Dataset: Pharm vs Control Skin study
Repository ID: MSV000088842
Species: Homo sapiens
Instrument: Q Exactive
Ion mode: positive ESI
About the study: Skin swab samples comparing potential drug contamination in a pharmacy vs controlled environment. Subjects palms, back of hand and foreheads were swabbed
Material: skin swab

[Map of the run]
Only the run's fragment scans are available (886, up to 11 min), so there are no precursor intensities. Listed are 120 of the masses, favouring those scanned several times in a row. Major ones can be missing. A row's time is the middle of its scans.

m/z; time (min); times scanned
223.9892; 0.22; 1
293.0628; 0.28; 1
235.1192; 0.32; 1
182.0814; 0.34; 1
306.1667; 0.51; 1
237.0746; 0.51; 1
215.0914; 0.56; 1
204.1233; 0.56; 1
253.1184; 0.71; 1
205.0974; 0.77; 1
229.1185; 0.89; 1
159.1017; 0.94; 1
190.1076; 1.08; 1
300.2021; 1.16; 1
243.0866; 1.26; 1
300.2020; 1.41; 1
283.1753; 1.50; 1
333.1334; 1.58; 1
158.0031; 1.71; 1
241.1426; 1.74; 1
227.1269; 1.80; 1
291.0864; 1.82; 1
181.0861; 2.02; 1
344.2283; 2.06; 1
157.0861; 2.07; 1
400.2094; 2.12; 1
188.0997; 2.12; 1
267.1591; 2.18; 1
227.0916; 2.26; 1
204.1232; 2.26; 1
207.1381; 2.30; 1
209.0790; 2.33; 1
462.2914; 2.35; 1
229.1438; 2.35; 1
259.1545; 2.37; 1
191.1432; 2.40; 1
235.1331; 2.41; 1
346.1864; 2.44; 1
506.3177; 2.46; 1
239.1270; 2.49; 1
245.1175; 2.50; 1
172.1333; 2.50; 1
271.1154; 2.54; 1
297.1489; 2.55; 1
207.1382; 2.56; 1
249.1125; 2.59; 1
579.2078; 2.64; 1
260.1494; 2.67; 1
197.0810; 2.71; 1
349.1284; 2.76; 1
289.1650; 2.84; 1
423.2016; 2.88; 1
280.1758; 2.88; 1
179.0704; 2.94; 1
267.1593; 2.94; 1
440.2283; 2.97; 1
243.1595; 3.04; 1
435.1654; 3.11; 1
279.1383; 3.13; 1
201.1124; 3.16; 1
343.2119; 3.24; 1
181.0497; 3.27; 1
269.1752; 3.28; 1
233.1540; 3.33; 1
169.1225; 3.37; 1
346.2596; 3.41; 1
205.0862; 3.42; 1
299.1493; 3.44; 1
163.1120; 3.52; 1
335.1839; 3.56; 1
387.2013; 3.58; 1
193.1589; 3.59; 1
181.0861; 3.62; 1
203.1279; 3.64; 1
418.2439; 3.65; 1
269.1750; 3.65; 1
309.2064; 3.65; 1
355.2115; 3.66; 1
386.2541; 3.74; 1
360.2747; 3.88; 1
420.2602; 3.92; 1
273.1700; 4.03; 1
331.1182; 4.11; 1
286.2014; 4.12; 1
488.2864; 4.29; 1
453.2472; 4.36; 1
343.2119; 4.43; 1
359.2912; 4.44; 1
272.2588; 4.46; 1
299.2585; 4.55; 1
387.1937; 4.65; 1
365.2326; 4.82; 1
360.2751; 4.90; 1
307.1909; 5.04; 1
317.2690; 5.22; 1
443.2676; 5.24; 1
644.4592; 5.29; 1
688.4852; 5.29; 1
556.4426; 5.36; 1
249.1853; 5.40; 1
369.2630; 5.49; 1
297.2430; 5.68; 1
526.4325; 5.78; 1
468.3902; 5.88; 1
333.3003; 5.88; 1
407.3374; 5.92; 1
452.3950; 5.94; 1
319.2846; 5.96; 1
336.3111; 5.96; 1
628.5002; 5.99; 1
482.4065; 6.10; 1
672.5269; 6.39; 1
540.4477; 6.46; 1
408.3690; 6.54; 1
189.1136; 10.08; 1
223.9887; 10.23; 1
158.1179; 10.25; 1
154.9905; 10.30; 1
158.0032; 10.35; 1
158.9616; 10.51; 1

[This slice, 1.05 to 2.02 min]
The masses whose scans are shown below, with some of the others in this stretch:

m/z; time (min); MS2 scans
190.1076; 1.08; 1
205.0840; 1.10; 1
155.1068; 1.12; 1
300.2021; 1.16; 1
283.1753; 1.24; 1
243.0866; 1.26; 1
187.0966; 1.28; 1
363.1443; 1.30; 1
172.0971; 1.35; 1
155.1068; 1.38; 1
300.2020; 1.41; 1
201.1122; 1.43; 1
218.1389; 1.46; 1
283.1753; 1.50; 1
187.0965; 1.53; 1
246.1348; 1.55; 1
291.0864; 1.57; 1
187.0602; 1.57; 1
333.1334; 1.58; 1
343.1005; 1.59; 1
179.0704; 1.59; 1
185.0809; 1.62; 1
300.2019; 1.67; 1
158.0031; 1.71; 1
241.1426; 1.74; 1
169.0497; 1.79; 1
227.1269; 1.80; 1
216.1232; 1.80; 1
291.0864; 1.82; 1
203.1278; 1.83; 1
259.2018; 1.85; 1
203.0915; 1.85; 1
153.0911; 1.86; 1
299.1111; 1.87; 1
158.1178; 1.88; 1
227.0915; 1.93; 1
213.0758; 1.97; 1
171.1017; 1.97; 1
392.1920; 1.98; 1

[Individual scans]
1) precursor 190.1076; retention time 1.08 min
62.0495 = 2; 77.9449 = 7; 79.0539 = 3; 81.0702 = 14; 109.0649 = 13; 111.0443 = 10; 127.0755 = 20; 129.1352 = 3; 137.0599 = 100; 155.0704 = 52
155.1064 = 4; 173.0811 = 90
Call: Ion formula C8H16NO4+; adduct and structure open.
Peak assignments:
81.0702 C6H9+
109.0649 C7H9O+
111.0443 C6H7O2+
127.0755 C7H11O2+ (loss of CH5NO2)
137.0599 C8H9O2+ (loss of 2 H2O + NH3)
155.0704 C8H11O3+ (loss of H2O + NH3)
173.0811 C8H13O4+ (loss of NH3)

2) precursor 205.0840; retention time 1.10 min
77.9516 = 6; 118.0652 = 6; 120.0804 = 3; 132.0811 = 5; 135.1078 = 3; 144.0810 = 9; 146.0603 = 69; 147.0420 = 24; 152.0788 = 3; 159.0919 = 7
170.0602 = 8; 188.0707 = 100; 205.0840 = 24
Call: Ion formula probably C10H14NaO3+. Another ion of the same compound would help confirm this. Some main peaks are unassigned, so the spectrum may be mixed.

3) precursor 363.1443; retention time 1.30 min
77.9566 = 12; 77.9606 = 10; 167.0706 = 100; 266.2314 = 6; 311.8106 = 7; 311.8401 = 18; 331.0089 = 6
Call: Ion formula probably C19H23O7+.
Peak assignments:
167.0706 C9H11O3+

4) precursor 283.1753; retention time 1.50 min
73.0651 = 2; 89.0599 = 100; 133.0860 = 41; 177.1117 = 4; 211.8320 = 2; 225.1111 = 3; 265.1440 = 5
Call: Likely Hexaethylene glycol, OCCOCCOCCOCCOCCOCCO (C12H26O7, [M+H]+). Class: Organooxygen compounds.
Chance of each structure for C12H26O7 [M+H]+:
Hexaethylene glycol, OCCOCCOCCOCCOCCOCCO, p=82%
other, p=18%
Peak assignments:
89.0599 C4H9O2+ (piece *CCOCCO)
133.0860 C6H13O3+ (piece *CCOCCOCCO)
177.1117 C8H17O4+ (piece *CCOCCOCCOCCO)

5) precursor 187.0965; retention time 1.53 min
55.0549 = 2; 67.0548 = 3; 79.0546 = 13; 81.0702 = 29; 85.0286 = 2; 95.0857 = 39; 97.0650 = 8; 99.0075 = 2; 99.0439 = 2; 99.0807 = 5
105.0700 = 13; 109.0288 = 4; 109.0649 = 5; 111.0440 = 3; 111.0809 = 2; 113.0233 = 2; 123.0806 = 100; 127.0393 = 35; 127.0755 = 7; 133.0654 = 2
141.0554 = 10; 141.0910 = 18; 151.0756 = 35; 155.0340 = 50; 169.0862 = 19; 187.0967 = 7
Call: Likely formula C9H14O4 ([M+H]+, ion C9H15O4+).
Peak assignments:
79.0546 C6H7+
81.0702 C6H9+
95.0857 C7H11+ (loss of C2H4O4)
97.0650 C6H9O+ (loss of C3H6O3)
99.0807 C6H11O+ (loss of C3H4O3)
105.0700 C8H9+
109.0649 C7H9O+ (loss of C2H6O3)
123.0806 C8H11O+ (loss of CH2O2 + H2O)
127.0393 C6H7O3+ (loss of C3H8O)
127.0755 C7H11O2+ (loss of C2H4O2)
141.0554 C7H9O3+ (loss of C2H6O)
141.0910 C8H13O2+ (loss of CH2O2)
151.0756 C9H11O2+ (loss of 2 H2O)
169.0862 C9H13O3+ (loss of H2O)
187.0967 C9H15O4+ precursor

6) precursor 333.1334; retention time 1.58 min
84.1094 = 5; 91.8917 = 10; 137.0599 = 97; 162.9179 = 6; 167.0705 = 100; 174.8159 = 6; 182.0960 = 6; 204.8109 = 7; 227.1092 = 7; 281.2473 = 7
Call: Ion formula probably C18H21O6+.
Peak assignments:
137.0599 C8H9O2+
167.0705 C9H11O3+

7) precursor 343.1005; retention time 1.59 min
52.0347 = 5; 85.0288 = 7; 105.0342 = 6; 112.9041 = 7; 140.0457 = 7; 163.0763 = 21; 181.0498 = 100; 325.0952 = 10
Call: Small ions: 140.0457 C5H6N3O2+, 85.0288 C4H5O2+. No formula scored well. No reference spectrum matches.

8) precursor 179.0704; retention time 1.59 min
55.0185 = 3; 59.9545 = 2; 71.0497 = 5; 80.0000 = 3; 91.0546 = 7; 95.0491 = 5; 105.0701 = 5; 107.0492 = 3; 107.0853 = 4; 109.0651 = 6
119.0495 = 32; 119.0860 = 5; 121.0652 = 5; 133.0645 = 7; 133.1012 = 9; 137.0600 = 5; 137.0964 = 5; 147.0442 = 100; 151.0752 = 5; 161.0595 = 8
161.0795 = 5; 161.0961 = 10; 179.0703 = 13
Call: Tentatively Methyl 4-hydroxycinnamate, COC(=O)C=Cc1ccc(O)cc1 or a related isomer (C10H10O3, [M+H]+).
Chance of each structure for C10H10O3 [M+H]+:
Methyl 4-hydroxycinnamate, COC(=O)C=Cc1ccc(O)cc1, p=39%
Coniferyl aldehyde, COc1cc(C=CC=O)ccc1O, p=7%
other, p=54%
Peak assignments:
71.0497 C4H7O+
91.0546 C7H7+ (loss of C3H4O3)
95.0491 C6H7O+ (loss of C4H4O2)
105.0701 C8H9+ (loss of C2H2O3)
107.0853 C8H11+ (loss of C2O3)
109.0651 C7H9O+ (loss of C3H2O2)
119.0495 C8H7O+ (loss of C2H4O2)
121.0652 C8H9O+ (loss of C2H2O2)
133.0645 C9H9O+ (loss of CH2O2)
137.0600 C8H9O2+ (loss of C2H2O)
147.0442 C9H7O2+ (loss of CH4O)
151.0752 C9H11O2+ (loss of CO)
161.0595 C10H9O2+ (loss of H2O)
179.0703 C10H11O3+ precursor

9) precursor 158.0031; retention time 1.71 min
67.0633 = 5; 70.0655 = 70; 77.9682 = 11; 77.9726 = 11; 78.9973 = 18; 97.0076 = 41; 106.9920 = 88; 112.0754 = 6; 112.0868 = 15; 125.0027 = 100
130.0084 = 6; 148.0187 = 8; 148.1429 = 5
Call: No formula scored well. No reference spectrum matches.

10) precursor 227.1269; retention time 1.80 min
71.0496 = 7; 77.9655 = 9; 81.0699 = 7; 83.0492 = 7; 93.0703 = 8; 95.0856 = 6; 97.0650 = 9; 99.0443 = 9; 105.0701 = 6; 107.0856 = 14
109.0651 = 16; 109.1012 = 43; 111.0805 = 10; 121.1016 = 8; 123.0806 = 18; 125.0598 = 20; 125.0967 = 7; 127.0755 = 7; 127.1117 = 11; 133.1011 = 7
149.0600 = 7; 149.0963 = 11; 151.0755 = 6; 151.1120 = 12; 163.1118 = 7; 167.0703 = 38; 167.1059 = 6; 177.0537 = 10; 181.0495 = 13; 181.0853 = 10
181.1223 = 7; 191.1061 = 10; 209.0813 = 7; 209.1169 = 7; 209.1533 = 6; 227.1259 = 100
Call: Precursor loses H2O to 209.1169, 2 H2O to 191.1061, CH2O2 to 181.1223, C2H6O to 181.0853. Small ions: 163.1118 C11H15O+, 151.1120 C10H15O+, 151.0755 C9H11O2+, 149.0963 C10H13O+, 133.1011 C10H13+, 127.1117 C8H15O+, 127.0755 C7H11O2+, 125.0967 C8H13O+, 125.0598 C7H9O2+, 123.0806 C8H11O+, 121.1016 C9H13+, 111.0805 C7H11O+, 109.1012 C8H13+, 109.0651 C7H9O+, 107.0856 C8H11+, 105.0701 C8H9+, 99.0443 C5H7O2+, 97.0650 C6H9O+, 95.0856 C7H11+, 93.0703 C7H9+, 83.0492 C5H7O+, 81.0699 C6H9+, 71.0496 C4H7O+. No formula scored well. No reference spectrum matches.

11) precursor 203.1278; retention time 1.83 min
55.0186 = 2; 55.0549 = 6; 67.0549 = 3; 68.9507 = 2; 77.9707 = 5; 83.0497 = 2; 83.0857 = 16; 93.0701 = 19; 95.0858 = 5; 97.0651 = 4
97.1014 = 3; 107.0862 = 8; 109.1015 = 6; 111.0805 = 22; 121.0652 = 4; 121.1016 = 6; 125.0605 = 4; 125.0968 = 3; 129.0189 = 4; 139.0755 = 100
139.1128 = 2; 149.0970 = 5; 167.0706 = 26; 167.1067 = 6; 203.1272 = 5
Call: Tentatively Sebacic acid, O=C(O)CCCCCCCCC(=O)O or a related isomer (C10H18O4, [M+H]+).
Chance of each structure for C10H18O4 [M+H]+:
Sebacic acid, O=C(O)CCCCCCCCC(=O)O, p=43%
other, p=57%
Peak assignments:
55.0549 C4H7+
83.0857 C6H11+
93.0701 C7H9+
95.0858 C7H11+
107.0862 C8H11+
109.1015 C8H13+ (loss of C2H6O4)
111.0805 C7H11O+ (loss of C3H8O3)
121.1016 C9H13+
139.0755 C8H11O2+
149.0970 C10H13O+ (loss of 3 H2O)
167.1067 C10H15O2+ (loss of 2 H2O)
203.1272 C10H19O4+ precursor

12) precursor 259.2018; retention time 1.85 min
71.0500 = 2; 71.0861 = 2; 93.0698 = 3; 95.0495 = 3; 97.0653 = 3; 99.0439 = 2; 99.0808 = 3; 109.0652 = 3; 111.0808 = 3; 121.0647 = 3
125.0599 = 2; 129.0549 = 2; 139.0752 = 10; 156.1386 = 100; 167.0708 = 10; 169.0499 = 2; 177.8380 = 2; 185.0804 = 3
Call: Tentatively 2-[3-(hexanoylamino)propyl-dimethylazaniumyl]acetate, CCCCCC(=O)NCCC[N+](C)(C)CC(=O)[O-] (C13H26N2O3, [M+H]+).
Chance of each structure for C13H26N2O3 [M+H]+:
2-[3-(hexanoylamino)propyl-dimethylazaniumyl]acetate, CCCCCC(=O)NCCC[N+](C)(C)CC(=O)[O-], p=55%
other, p=45%
Peak assignments:
139.0752 C8H11O2+
156.1386 C9H18NO+

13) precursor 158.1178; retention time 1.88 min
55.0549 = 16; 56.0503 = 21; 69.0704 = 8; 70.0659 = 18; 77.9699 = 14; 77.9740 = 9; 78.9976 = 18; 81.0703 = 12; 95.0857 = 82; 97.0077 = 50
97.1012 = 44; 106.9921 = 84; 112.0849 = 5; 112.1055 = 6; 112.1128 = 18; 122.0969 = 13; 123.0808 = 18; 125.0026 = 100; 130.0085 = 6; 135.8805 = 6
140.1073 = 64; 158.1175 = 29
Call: Ion formula C8H16NO2+; adduct and structure open.
Peak assignments:
55.0549 C4H7+
56.0503 C3H6N+
69.0704 C5H9+ (loss of C3H7NO2)
70.0659 C4H8N+ (loss of C4H8O2)
81.0703 C6H9+ (loss of C2H7NO2)
95.0857 C7H11+ (loss of CH5NO2)
97.1012 C7H13+ (loss of CH3NO2)
112.1128 C7H14N+ (loss of CH2O2)
122.0969 C8H12N+ (loss of 2 H2O)
123.0808 C8H11O+ (loss of H2O + NH3)
140.1073 C8H14NO+ (loss of H2O)
158.1175 C8H16NO2+ precursor

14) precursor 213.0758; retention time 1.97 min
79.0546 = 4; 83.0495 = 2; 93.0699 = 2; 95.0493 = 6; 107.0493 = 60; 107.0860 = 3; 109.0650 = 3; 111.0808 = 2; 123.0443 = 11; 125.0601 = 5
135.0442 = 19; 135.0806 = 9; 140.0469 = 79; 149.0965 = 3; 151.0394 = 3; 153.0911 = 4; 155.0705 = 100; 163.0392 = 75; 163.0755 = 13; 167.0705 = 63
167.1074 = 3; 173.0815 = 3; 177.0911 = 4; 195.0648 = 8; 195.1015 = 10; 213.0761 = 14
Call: Likely Danielone, COc1cc(C(=O)CO)cc(OC)c1O (C10H12O5, [M+H]+).
Chance of each structure for C10H12O5 [M+H]+:
Danielone, COc1cc(C(=O)CO)cc(OC)c1O, p=74%
other, p=26%
Peak assignments:
79.0546 C6H7+
95.0493 C6H7O+
107.0493 C7H7O+
123.0443 C7H7O2+ (loss of C3H6O3)
125.0601 C7H9O2+ (loss of C3H4O3)
135.0442 C8H7O2+ methylenedioxybenzyl or methoxybenzoyl
135.0806 C9H11O+ (loss of CH2O4)
140.0469 C7H8O3+•
155.0705 C8H11O3+ (piece *c1cc(OC)c(O)c(OC)c1)
163.0392 C9H7O3+
167.0705 C9H11O3+ (loss of CH2O2)
195.0648 C10H11O4+ (loss of H2O)
213.0761 C10H13O5+ precursor

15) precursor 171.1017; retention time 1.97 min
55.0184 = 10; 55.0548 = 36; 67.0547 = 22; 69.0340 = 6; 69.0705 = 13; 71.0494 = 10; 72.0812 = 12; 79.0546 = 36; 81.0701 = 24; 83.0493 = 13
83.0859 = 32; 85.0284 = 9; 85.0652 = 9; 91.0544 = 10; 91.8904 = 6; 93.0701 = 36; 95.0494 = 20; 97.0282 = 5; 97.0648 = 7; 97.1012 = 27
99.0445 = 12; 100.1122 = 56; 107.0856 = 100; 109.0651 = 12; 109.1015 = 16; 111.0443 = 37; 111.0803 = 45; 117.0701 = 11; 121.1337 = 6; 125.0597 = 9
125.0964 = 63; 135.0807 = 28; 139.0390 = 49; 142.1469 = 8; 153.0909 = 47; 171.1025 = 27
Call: Likely formula C9H14O3 ([M+H]+, ion C9H15O3+).
Peak assignments:
55.0184 C3H3O+
55.0548 C4H7+
67.0547 C5H7+
69.0340 C4H5O+
69.0705 C5H9+
71.0494 C4H7O+
79.0546 C6H7+ (loss of C3H8O3)
81.0701 C6H9+ (loss of C3H6O3)
83.0493 C5H7O+ (loss of C4H8O2)
83.0859 C6H11+ (loss of C3H4O3)
85.0284 C4H5O2+ (loss of C5H10O)
85.0652 C5H9O+ (loss of C4H6O2)
91.0544 C7H7+
93.0701 C7H9+ (loss of C2H6O3)
95.0494 C6H7O+ (loss of C3H8O2)
97.0282 C5H5O2+ (loss of C4H10O)
97.0648 C6H9O+ (loss of C3H6O2)
97.1012 C7H13+ (loss of C2H2O3)
99.0445 C5H7O2+ (loss of C4H8O)
107.0856 C8H11+ (loss of CH2O2 + H2O)
109.0651 C7H9O+ (loss of C2H6O2)
109.1015 C8H13+ (loss of CH2O3)
111.0443 C6H7O2+ (loss of C3H8O)
111.0803 C7H11O+ (loss of C2H4O2)
117.0701 C9H9+ (loss of 3 H2O)
125.0597 C7H9O2+ (loss of C2H6O)
125.0964 C8H13O+ (loss of CH2O2)
135.0807 C9H11O+ (loss of 2 H2O)
153.0909 C9H13O2+ (loss of H2O)
171.1025 C9H15O3+ precursor

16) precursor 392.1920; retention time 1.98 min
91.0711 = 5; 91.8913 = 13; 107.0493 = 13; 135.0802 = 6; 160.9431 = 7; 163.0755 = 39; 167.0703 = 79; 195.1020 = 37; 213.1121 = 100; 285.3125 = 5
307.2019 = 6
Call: Tentatively Dihydrosyringin, COc1cc(CCCO)cc(OC)c1OC1OC(CO)C(O)C(O)C1O or a related isomer (C17H26O9, [M+NH4]+). Class: Organooxygen compounds.
Peak assignments:
107.0493 C7H7O+
135.0802 C9H11O+
163.0755 C10H11O2+
167.0703 C9H11O3+
195.1020 C11H15O3+
213.1121 C11H17O4+

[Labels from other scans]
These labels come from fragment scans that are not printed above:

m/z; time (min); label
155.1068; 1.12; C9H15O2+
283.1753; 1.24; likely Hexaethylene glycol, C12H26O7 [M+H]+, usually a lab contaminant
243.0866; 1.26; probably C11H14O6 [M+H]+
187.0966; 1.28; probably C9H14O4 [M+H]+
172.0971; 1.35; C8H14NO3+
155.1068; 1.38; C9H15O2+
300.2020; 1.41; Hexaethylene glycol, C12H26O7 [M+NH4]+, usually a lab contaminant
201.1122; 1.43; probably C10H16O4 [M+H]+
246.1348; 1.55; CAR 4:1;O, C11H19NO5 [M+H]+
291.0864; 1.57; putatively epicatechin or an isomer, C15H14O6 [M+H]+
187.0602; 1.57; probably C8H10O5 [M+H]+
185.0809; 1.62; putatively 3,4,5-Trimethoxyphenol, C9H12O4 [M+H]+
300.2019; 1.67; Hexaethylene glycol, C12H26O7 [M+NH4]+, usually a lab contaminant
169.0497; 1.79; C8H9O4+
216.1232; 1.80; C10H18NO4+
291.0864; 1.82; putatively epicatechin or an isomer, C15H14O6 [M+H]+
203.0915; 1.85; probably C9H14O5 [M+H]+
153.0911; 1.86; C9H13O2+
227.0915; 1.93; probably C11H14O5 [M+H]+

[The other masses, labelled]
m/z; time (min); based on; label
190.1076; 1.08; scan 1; C8H16NO4+
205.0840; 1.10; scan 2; tentatively C10H14NaO3+ (the spectrum may be mixed)
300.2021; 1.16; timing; probably [M+NH4]+ of the molecule that gives 283.1753 (likely Hexaethylene glycol), usually a lab contaminant
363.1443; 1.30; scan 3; tentatively C19H23O7+
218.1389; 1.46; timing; probably [M+NH4]+ of the molecule that gives 201.1122 (C10H16O4)
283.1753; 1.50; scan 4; likely Hexaethylene glycol, C12H26O7 [M+H]+, usually a lab contaminant
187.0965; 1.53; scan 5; probably C9H14O4 [M+H]+
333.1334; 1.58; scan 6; tentatively C18H21O6+
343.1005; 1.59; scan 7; no label
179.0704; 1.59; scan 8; tentatively Methyl 4-hydroxycinnamate or an isomer, C10H10O3 [M+H]+
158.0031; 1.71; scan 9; no label
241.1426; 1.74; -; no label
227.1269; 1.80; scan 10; no label
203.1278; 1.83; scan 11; tentatively Sebacic acid or an isomer, C10H18O4 [M+H]+
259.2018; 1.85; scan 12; tentatively 2-[3-(hexanoylamino)propyl-dimethylazaniumyl]acetate, C13H26N2O3 [M+H]+
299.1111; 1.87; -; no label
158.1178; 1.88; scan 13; C8H16NO2+
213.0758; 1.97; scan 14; likely Danielone, C10H12O5 [M+H]+
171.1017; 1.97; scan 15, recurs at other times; probably C9H14O3 [M+H]+ (perhaps background, or a peak's tail)
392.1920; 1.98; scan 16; tentatively Dihydrosyringin or an isomer, C17H26O9 [M+NH4]+

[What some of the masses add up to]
- At 1.24 min, 2 masses probably come from one molecule, likely Hexaethylene glycol (C12H26O7), usually a lab contaminant: 283.1753 [M+H]+ and 300.2021 [M+NH4]+.
- At 1.43 min, 2 masses probably come from one molecule, C10H16O4: 201.1122 [M+H]+ and 218.1389 [M+NH4]+.